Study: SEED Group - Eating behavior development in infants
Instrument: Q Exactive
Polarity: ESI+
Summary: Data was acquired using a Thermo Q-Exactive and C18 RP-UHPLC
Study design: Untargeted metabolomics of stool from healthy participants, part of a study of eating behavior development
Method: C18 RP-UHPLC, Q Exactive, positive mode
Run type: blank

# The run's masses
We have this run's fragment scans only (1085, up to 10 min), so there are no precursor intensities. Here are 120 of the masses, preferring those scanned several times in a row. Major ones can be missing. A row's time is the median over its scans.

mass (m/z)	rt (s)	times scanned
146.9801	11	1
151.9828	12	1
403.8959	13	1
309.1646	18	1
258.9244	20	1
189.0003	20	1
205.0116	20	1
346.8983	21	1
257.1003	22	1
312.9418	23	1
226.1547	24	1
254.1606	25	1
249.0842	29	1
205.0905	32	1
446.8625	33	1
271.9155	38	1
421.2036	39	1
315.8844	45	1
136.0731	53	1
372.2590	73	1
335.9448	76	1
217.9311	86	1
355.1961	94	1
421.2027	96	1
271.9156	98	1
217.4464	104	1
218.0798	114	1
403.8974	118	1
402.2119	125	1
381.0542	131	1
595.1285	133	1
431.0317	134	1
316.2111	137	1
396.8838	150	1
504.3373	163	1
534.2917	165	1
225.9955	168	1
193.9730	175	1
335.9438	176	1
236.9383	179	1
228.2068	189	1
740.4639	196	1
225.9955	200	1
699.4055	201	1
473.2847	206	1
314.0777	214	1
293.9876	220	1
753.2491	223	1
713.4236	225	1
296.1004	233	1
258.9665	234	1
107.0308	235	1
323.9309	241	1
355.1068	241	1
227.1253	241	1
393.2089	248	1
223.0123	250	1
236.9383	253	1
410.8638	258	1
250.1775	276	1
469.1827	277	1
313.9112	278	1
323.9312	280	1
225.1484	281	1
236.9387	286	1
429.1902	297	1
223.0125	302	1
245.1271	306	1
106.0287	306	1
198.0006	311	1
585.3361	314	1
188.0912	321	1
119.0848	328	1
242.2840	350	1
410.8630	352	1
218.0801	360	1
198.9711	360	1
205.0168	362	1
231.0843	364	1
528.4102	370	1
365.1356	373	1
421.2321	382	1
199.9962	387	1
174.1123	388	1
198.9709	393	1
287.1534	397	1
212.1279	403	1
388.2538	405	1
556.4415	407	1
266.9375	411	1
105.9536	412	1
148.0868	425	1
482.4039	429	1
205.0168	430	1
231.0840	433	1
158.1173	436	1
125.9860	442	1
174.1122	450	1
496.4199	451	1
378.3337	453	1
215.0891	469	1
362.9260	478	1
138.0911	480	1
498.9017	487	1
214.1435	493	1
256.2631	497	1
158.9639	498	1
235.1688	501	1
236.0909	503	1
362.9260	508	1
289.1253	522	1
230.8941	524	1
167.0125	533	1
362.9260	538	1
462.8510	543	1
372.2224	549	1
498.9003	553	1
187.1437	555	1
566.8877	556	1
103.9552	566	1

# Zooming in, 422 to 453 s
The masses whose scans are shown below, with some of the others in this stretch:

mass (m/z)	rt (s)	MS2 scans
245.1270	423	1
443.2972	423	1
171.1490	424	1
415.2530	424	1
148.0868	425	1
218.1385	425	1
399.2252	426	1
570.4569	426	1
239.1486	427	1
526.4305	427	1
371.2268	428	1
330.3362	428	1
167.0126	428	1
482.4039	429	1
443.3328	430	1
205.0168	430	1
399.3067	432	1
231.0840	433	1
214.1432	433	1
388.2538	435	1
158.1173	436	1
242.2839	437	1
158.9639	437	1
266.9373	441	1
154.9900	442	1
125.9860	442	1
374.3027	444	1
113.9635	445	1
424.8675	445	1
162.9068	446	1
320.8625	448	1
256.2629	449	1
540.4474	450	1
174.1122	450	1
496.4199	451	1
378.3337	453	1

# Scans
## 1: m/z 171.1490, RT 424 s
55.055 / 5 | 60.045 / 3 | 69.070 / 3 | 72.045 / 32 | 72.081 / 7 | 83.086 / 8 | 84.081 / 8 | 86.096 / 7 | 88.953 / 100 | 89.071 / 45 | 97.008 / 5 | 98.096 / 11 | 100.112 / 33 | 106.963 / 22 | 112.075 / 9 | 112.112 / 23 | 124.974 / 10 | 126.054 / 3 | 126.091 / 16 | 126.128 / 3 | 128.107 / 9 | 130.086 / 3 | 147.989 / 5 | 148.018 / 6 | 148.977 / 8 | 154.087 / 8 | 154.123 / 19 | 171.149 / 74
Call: C9H19N2O+; most likely C9H18N2O as [M+H]+. No structure assigned. Estimated probability 0.83. Likely class: Carboxylic acids and derivatives.
Annotated peaks:
- 171.149: C9H19N2O+ (precursor)
- 154.123: C9H16NO+ loss of NH3
- 128.107: C7H14NO+ loss of C2H5N
- 126.091: C7H12NO+ loss of C2H7N
- 112.112: C7H14N+ loss of C2H5NO
- 112.075: C6H10NO+ loss of C3H9N
- 100.112: C6H14N+ loss of C3H5NO
- 98.096: C6H12N+ loss of C3H7NO
- 89.071: C3H9N2O+ loss of C6H10
- 86.096: C5H12N+ loss of C4H7NO
- 84.081: C5H10N+ loss of C4H9NO
- 83.086: C6H11+ loss of C3H8N2O
- 72.081: C4H10N+ loss of C5H9NO
- 72.045: C3H6NO+ loss of C6H13N
- 55.055: C4H7+ loss of C5H12N2O

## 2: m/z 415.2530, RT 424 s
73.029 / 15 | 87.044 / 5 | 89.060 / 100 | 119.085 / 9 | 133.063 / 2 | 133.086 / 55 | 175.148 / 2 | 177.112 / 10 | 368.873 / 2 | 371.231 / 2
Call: Likely Nonaethylene glycol, OCCOCCOCCOCCOCCOCCOCCOCCOCCO (C18H38O10, [M+H]+). Estimated probability 0.88. Likely class: Organooxygen compounds.
Chance of each structure for C18H38O10 [M+H]+:
- Nonaethylene glycol, OCCOCCOCCOCCOCCOCCOCCOCCOCCO (0.88)
- not listed (0.12)
Annotated peaks:
- 177.112: C8H17O4+ (piece *CCOCCOCCOCCO)
- 133.086: C6H13O3+ (piece *CCOCCOCCO)
- 119.085: C9H11+
- 89.060: C4H9O2+ (piece *CCOCCO)
- 87.044: C4H7O2+
- 73.029: C3H5O2+

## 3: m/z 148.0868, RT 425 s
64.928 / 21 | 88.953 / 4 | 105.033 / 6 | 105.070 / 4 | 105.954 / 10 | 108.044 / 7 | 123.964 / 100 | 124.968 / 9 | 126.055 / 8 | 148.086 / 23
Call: Best ion formula, uncertain: C8H10N3+. A better scan would help confirm this. Much of the strong signal is not assigned to this ion.

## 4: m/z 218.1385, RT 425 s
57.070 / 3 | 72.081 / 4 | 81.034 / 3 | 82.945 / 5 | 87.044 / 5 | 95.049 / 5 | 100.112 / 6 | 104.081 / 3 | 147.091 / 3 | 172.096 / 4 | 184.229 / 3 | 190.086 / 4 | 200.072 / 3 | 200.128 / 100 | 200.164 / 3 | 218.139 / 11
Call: Best ion formula, uncertain: C10H20NO4+. Estimated probability 0.78.
Annotated peaks:
- 218.139: C10H20NO4+ (precursor)
- 200.128: C10H18NO3+ loss of H2O
- 100.112: C6H14N+ loss of C4H6O4
- 95.049: C6H7O+
- 87.044: C4H7O2+ loss of C6H13NO2
- 72.081: C4H10N+ loss of C6H10O4

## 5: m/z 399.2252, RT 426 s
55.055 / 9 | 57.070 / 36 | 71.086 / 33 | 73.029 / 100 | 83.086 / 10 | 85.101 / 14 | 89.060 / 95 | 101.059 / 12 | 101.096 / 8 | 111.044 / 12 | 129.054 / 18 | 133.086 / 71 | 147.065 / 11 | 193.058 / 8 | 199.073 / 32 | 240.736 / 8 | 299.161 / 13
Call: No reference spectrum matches. No formula scored well. Low-mass fragments fit 133.086 C6H13O3+, 129.054 C6H9O3+, 111.044 C6H7O2+, 101.096 C6H13O+, 101.059 C5H9O2+, 89.060 C4H9O2+, 85.101 C6H13+, 83.086 C6H11+, 73.029 C3H5O2+, 71.086 C5H11+, 57.070 C4H9+, 55.055 C4H7+. Often a marker: 133.086 (polyethylene glycol unit), 89.060 (polyethylene glycol unit); isomers are possible.

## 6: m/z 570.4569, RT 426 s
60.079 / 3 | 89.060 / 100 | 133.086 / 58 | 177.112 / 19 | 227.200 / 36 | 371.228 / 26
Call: C29H64NO9+; most likely C29H60O9 as [M+NH4]+. No structure assigned. Estimated probability 0.94. Likely class: Organooxygen compounds.
Chance of each structure for C29H60O9 [M+NH4]+:
- CCCCCCCCCCCC(C)OCCOCCOCCOCCOCCOCCOCCOCCO (0.26)
- CCCCCCCCCCCCCOCCOCCOCCOCCOCCOCCOCCOCCO (0.14)
- CCCCCCCCCCC(CC)OCCOCCOCCOCCOCCOCCOCCOCCO (in silico) (0.04)
- CCCCCCC(CCCCCC)OCCOCCOCCOCCOCCOCCOCCOCCO (in silico) (0.03)
- not listed (0.53)
Annotated peaks:
- 371.228: C16H35O9+ loss of C13H29N
- 227.200: C14H27O2+
- 177.112: C8H17O4+
- 133.086: C6H13O3+
- 89.060: C4H9O2+

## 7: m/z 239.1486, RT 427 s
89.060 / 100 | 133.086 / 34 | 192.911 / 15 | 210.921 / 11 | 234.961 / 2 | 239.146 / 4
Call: Likely pentaethylene glycol, OCCOCCOCCOCCOCCO (C10H22O6, [M+H]+). Estimated probability 0.86. Likely class: Organooxygen compounds.
Chance of each structure for C10H22O6 [M+H]+:
- pentaethylene glycol, OCCOCCOCCOCCOCCO (0.86)
- not listed (0.14)
Annotated peaks:
- 239.146: C10H23O6+ (precursor)
- 133.086: C6H13O3+ (piece *CCOCCOCCO)
- 89.060: C4H9O2+ (piece *CCOCCO)

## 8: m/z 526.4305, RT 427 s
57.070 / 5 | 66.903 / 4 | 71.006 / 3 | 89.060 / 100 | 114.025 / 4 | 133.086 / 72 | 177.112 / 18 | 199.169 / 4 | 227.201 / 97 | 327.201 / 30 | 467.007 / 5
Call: C27H60NO8+; most likely C27H56O8 as [M+NH4]+. No structure assigned. Estimated probability 0.94. Likely class: Organooxygen compounds.
Annotated peaks:
- 327.201: C14H31O8+ loss of C13H29N
- 227.201: C14H27O2+
- 199.169: C12H23O2+
- 57.070: C4H9+

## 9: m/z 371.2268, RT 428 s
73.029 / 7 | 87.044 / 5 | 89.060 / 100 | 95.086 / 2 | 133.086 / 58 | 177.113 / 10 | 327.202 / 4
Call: Best structure, with high confidence: Octaethylene glycol, OCCOCCOCCOCCOCCOCCOCCOCCO (C16H34O9, [M+H]+). Estimated probability 0.91. Likely class: Organooxygen compounds.
Chance of each structure for C16H34O9 [M+H]+:
- Octaethylene glycol, OCCOCCOCCOCCOCCOCCOCCOCCO (0.91)
- not listed (0.09)
Annotated peaks:
- 327.202: C14H31O8+ loss of C2H4O
- 177.113: C8H17O4+ (piece *CCOCCOCCOCCO)
- 133.086: C6H13O3+ (piece *CCOCCOCCO)
- 89.060: C4H9O2+ (piece *CCOCCO)
- 87.044: C4H7O2+
- 73.029: C3H5O2+

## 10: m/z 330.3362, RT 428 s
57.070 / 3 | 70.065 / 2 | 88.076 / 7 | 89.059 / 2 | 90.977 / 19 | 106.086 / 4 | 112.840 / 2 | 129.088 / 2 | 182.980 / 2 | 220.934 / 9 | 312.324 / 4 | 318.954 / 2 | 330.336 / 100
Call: Composition C20H44NO2+; not identified further.

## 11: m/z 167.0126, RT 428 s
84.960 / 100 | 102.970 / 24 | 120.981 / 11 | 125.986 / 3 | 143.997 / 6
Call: Reads as inorganic or metal-containing ion. Estimated probability 0.80.

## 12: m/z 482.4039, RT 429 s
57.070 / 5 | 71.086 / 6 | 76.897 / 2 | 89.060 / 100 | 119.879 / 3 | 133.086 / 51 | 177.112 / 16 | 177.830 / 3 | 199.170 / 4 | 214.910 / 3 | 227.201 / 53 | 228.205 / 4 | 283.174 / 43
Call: C25H56NO7+; most likely C25H52O7 as [M+NH4]+. No structure assigned. A better scan would help confirm this. Estimated probability 0.80.
Chance of each structure for C25H52O7 [M+NH4]+:
- CCCCCCCCCCCCCOCCOCCOCCOCCOCCOCCO (0.21)
- CCCCCCCCCCCC(C)OCCOCCOCCOCCOCCOCCO (in silico) (0.04)
- not listed (0.75)
Annotated peaks:
- 283.174: C12H27O7+ loss of C13H29N
- 227.201: C14H27O2+
- 199.170: C12H23O2+
- 71.086: C5H11+
- 57.070: C4H9+

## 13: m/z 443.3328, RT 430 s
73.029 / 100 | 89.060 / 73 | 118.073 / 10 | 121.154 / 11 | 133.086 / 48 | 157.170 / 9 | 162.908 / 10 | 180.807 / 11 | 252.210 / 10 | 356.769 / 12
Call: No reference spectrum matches. No formula scored well. Low-mass fragments fit 133.086 C6H13O3+, 89.060 C4H9O2+, 73.029 C3H5O2+. Often a marker: 133.086 (polyethylene glycol unit), 89.060 (polyethylene glycol unit); isomers are possible.

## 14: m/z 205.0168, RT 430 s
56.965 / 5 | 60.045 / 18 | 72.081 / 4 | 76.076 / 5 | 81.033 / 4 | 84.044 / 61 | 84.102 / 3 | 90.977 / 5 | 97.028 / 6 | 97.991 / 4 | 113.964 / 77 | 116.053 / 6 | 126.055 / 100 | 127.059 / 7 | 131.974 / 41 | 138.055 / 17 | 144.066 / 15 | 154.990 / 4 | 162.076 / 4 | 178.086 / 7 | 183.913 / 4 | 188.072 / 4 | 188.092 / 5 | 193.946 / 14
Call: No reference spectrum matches. No formula scored well. Low-mass fragments fit 97.028 C5H5O2+.

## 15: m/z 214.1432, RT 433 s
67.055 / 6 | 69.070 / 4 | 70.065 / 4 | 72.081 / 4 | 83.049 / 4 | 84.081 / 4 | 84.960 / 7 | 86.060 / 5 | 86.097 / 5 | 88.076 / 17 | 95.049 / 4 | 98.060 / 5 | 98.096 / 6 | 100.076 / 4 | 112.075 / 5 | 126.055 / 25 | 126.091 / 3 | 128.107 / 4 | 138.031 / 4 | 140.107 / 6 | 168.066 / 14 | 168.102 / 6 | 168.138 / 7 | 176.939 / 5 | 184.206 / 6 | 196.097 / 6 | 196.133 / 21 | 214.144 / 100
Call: Composition C11H20NO3+; not identified further. Estimated probability 0.99.
Annotated peaks:
- 214.144: C11H20NO3+ (precursor)
- 196.133: C11H18NO2+ loss of H2O
- 168.138: C10H18NO+ loss of CH2O2
- 168.102: C9H14NO2+ loss of C2H6O
- 140.107: C8H14NO+ loss of C3H6O2
- 128.107: C7H14NO+ loss of C4H6O2
- 126.091: C7H12NO+ loss of C4H8O2
- 126.055: C6H8NO2+ loss of C5H12O
- 112.075: C6H10NO+ loss of C5H10O2
- 100.076: C5H10NO+ loss of C6H10O2
- 98.096: C6H12N+ loss of C5H8O3
- 98.060: C5H8NO+ loss of C6H12O2
- 95.049: C6H7O+ loss of C5H13NO2
- 88.076: C4H10NO+ loss of C7H10O2
- 86.097: C5H12N+ loss of C6H8O3
- 86.060: C4H8NO+ loss of C7H12O2
- 84.081: C5H10N+ loss of C6H10O3
- 83.049: C5H7O+ loss of C6H13NO2
- 72.081: C4H10N+ loss of C7H10O3
- 70.065: C4H8N+ loss of C7H12O3
- 69.070: C5H9+ loss of C6H11NO3
- 67.055: C5H7+ loss of C6H13NO3

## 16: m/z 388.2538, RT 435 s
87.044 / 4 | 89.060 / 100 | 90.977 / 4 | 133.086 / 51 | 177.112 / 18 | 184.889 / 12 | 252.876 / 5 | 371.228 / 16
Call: Best structure, with high confidence: Octaethylene glycol, OCCOCCOCCOCCOCCOCCOCCOCCO (C16H34O9, [M+NH4]+). Estimated probability 0.91. Likely class: Organooxygen compounds.
Chance of each structure for C16H34O9 [M+NH4]+:
- Octaethylene glycol, OCCOCCOCCOCCOCCOCCOCCOCCO (0.91)
- not listed (0.09)
Annotated peaks:
- 371.228: C16H35O9+ loss of NH3
- 177.112: C8H17O4+ (piece *CCOCCOCCOCCO)
- 133.086: C6H13O3+ (piece *CCOCCOCCO)
- 89.060: C4H9O2+ (piece *CCOCCO)
- 87.044: C4H7O2+

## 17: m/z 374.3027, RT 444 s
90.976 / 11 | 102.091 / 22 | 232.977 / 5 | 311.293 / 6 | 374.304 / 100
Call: Composition C22H41NNaO2+; not identified further. Another ion of the same compound would help confirm this. Estimated probability 0.97.
Annotated peaks:
- 374.304: C22H41NNaO2+ (precursor)
- 311.293: C20H39O2+ loss of C2H2NNa
- 102.091: C5H12NO+

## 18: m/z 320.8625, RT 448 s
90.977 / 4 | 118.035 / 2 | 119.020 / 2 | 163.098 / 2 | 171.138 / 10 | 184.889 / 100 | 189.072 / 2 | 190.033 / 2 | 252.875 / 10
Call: Reads as inorganic or metal-containing ion. Estimated probability 0.80.

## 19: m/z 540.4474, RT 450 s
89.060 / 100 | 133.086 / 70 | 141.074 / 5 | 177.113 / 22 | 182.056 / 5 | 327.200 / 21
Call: [M+NH4]+ of C28H58O8; a weak lead is CCCCCCCCCCCCCCOCCOCCOCCOCCOCCOCCOCCO or something close to it. Estimated probability 0.60. Likely class: Organooxygen compounds.
Annotated peaks:
- 327.200: C14H31O8+

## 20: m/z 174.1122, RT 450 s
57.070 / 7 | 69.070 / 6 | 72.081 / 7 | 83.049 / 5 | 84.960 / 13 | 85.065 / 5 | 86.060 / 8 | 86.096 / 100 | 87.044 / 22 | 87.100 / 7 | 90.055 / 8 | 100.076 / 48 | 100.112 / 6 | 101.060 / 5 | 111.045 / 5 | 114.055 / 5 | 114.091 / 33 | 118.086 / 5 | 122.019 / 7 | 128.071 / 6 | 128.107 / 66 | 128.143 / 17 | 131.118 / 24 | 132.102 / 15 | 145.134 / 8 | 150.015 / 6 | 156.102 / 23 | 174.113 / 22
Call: C8H16NO3+; most likely C8H15NO3 as [M+H]+. No structure assigned. Estimated probability 0.98. Likely class: Carboxylic acids and derivatives.
Chance of each structure for C8H15NO3 [M+H]+:
- N-acetyl-l-leucine, CC(=O)NC(CC(C)C)C(=O)O (0.30)
- N-Acetyl-allo-isoleucine, CCC(C)C(NC(C)=O)C(=O)O (0.07)
- N-acetyl-d-norleucine, CCCCC(NC(C)=O)C(=O)O (0.04)
- not listed (0.59)
Annotated peaks:
- 174.113: C8H16NO3+ (precursor)
- 156.102: C8H14NO2+ loss of H2O
- 132.102: C6H14NO2+ loss of C2H2O
- 128.107: C7H14NO+ loss of CH2O2
- 128.071: C6H10NO2+ loss of C2H6O
- 118.086: C5H12NO2+ loss of C3H4O
- 114.091: C6H12NO+ loss of C2H4O2
- 114.055: C5H8NO2+ loss of C3H8O
- 101.060: C5H9O2+ loss of C3H7NO
- 100.112: C6H14N+ loss of C2H2O3
- 100.076: C5H10NO+ loss of C3H6O2
- 90.055: C3H8NO2+ loss of C5H8O
- 87.044: C4H7O2+ loss of C4H9NO
- 86.096: C5H12N+ loss of C3H4O3
- 86.060: C4H8NO+ loss of C4H8O2
- 85.065: C5H9O+ loss of C3H7NO2
- 83.049: C5H7O+ loss of C3H9NO2
- 72.081: C4H10N+ loss of C4H6O3
- 69.070: C5H9+ loss of C3H7NO3
- 57.070: C4H9+ loss of C4H7NO3

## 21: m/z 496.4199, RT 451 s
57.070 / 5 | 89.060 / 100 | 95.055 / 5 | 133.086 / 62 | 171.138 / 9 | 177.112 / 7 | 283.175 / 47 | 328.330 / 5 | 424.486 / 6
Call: C26H58NO7+; most likely C26H54O7 as [M+NH4]+. No structure assigned. Estimated probability 0.90. Likely class: Organooxygen compounds.
Annotated peaks:
- 283.175: C12H27O7+
- 171.138: C10H19O2+
- 57.070: C4H9+

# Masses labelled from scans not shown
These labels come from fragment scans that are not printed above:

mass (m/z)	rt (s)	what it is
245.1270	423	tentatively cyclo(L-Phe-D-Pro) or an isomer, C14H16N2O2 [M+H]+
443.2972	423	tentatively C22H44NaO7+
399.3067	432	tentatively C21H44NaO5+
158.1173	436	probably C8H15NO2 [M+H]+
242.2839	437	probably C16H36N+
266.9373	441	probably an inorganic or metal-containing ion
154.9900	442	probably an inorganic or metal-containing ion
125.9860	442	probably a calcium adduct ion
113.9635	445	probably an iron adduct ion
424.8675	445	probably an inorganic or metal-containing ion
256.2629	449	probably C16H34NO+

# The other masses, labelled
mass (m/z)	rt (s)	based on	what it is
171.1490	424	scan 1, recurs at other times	probably C9H18N2O [M+H]+ (perhaps background, or a peak's tail)
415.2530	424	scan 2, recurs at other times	likely Nonaethylene glycol, C18H38O10 [M+H]+, usually a lab contaminant (perhaps background, or a peak's tail)
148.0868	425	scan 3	tentatively C8H10N3+ (the spectrum may be mixed)
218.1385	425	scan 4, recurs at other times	tentatively C10H20NO4+ (perhaps background, or a peak's tail)
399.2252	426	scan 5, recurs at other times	not assigned (perhaps background, or a peak's tail)
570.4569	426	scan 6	probably C29H60O9 [M+NH4]+
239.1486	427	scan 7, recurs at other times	likely pentaethylene glycol, C10H22O6 [M+H]+, usually a lab contaminant (perhaps background, or a peak's tail)
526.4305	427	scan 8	probably C27H56O8 [M+NH4]+
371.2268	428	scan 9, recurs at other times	Octaethylene glycol, C16H34O9 [M+H]+, usually a lab contaminant (perhaps background, or a peak's tail)
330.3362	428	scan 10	probably C20H44NO2+
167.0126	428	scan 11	probably an inorganic or metal-containing ion
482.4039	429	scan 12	probably C25H52O7 [M+NH4]+
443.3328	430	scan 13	not assigned
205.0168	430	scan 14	not assigned
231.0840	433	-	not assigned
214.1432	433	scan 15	C11H20NO3+
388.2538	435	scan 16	Octaethylene glycol, C16H34O9 [M+NH4]+, usually a lab contaminant
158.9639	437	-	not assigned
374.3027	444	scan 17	probably C22H41NNaO2+
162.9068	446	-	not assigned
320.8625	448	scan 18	probably an inorganic or metal-containing ion
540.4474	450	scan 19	tentatively CCCCCCCCCCCCCCOCCOCCOCCOCCOCCOCCOCCO or an isomer, C28H58O8 [M+NH4]+, usually a lab contaminant
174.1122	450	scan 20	probably C8H15NO3 [M+H]+
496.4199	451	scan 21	probably C26H54O7 [M+NH4]+
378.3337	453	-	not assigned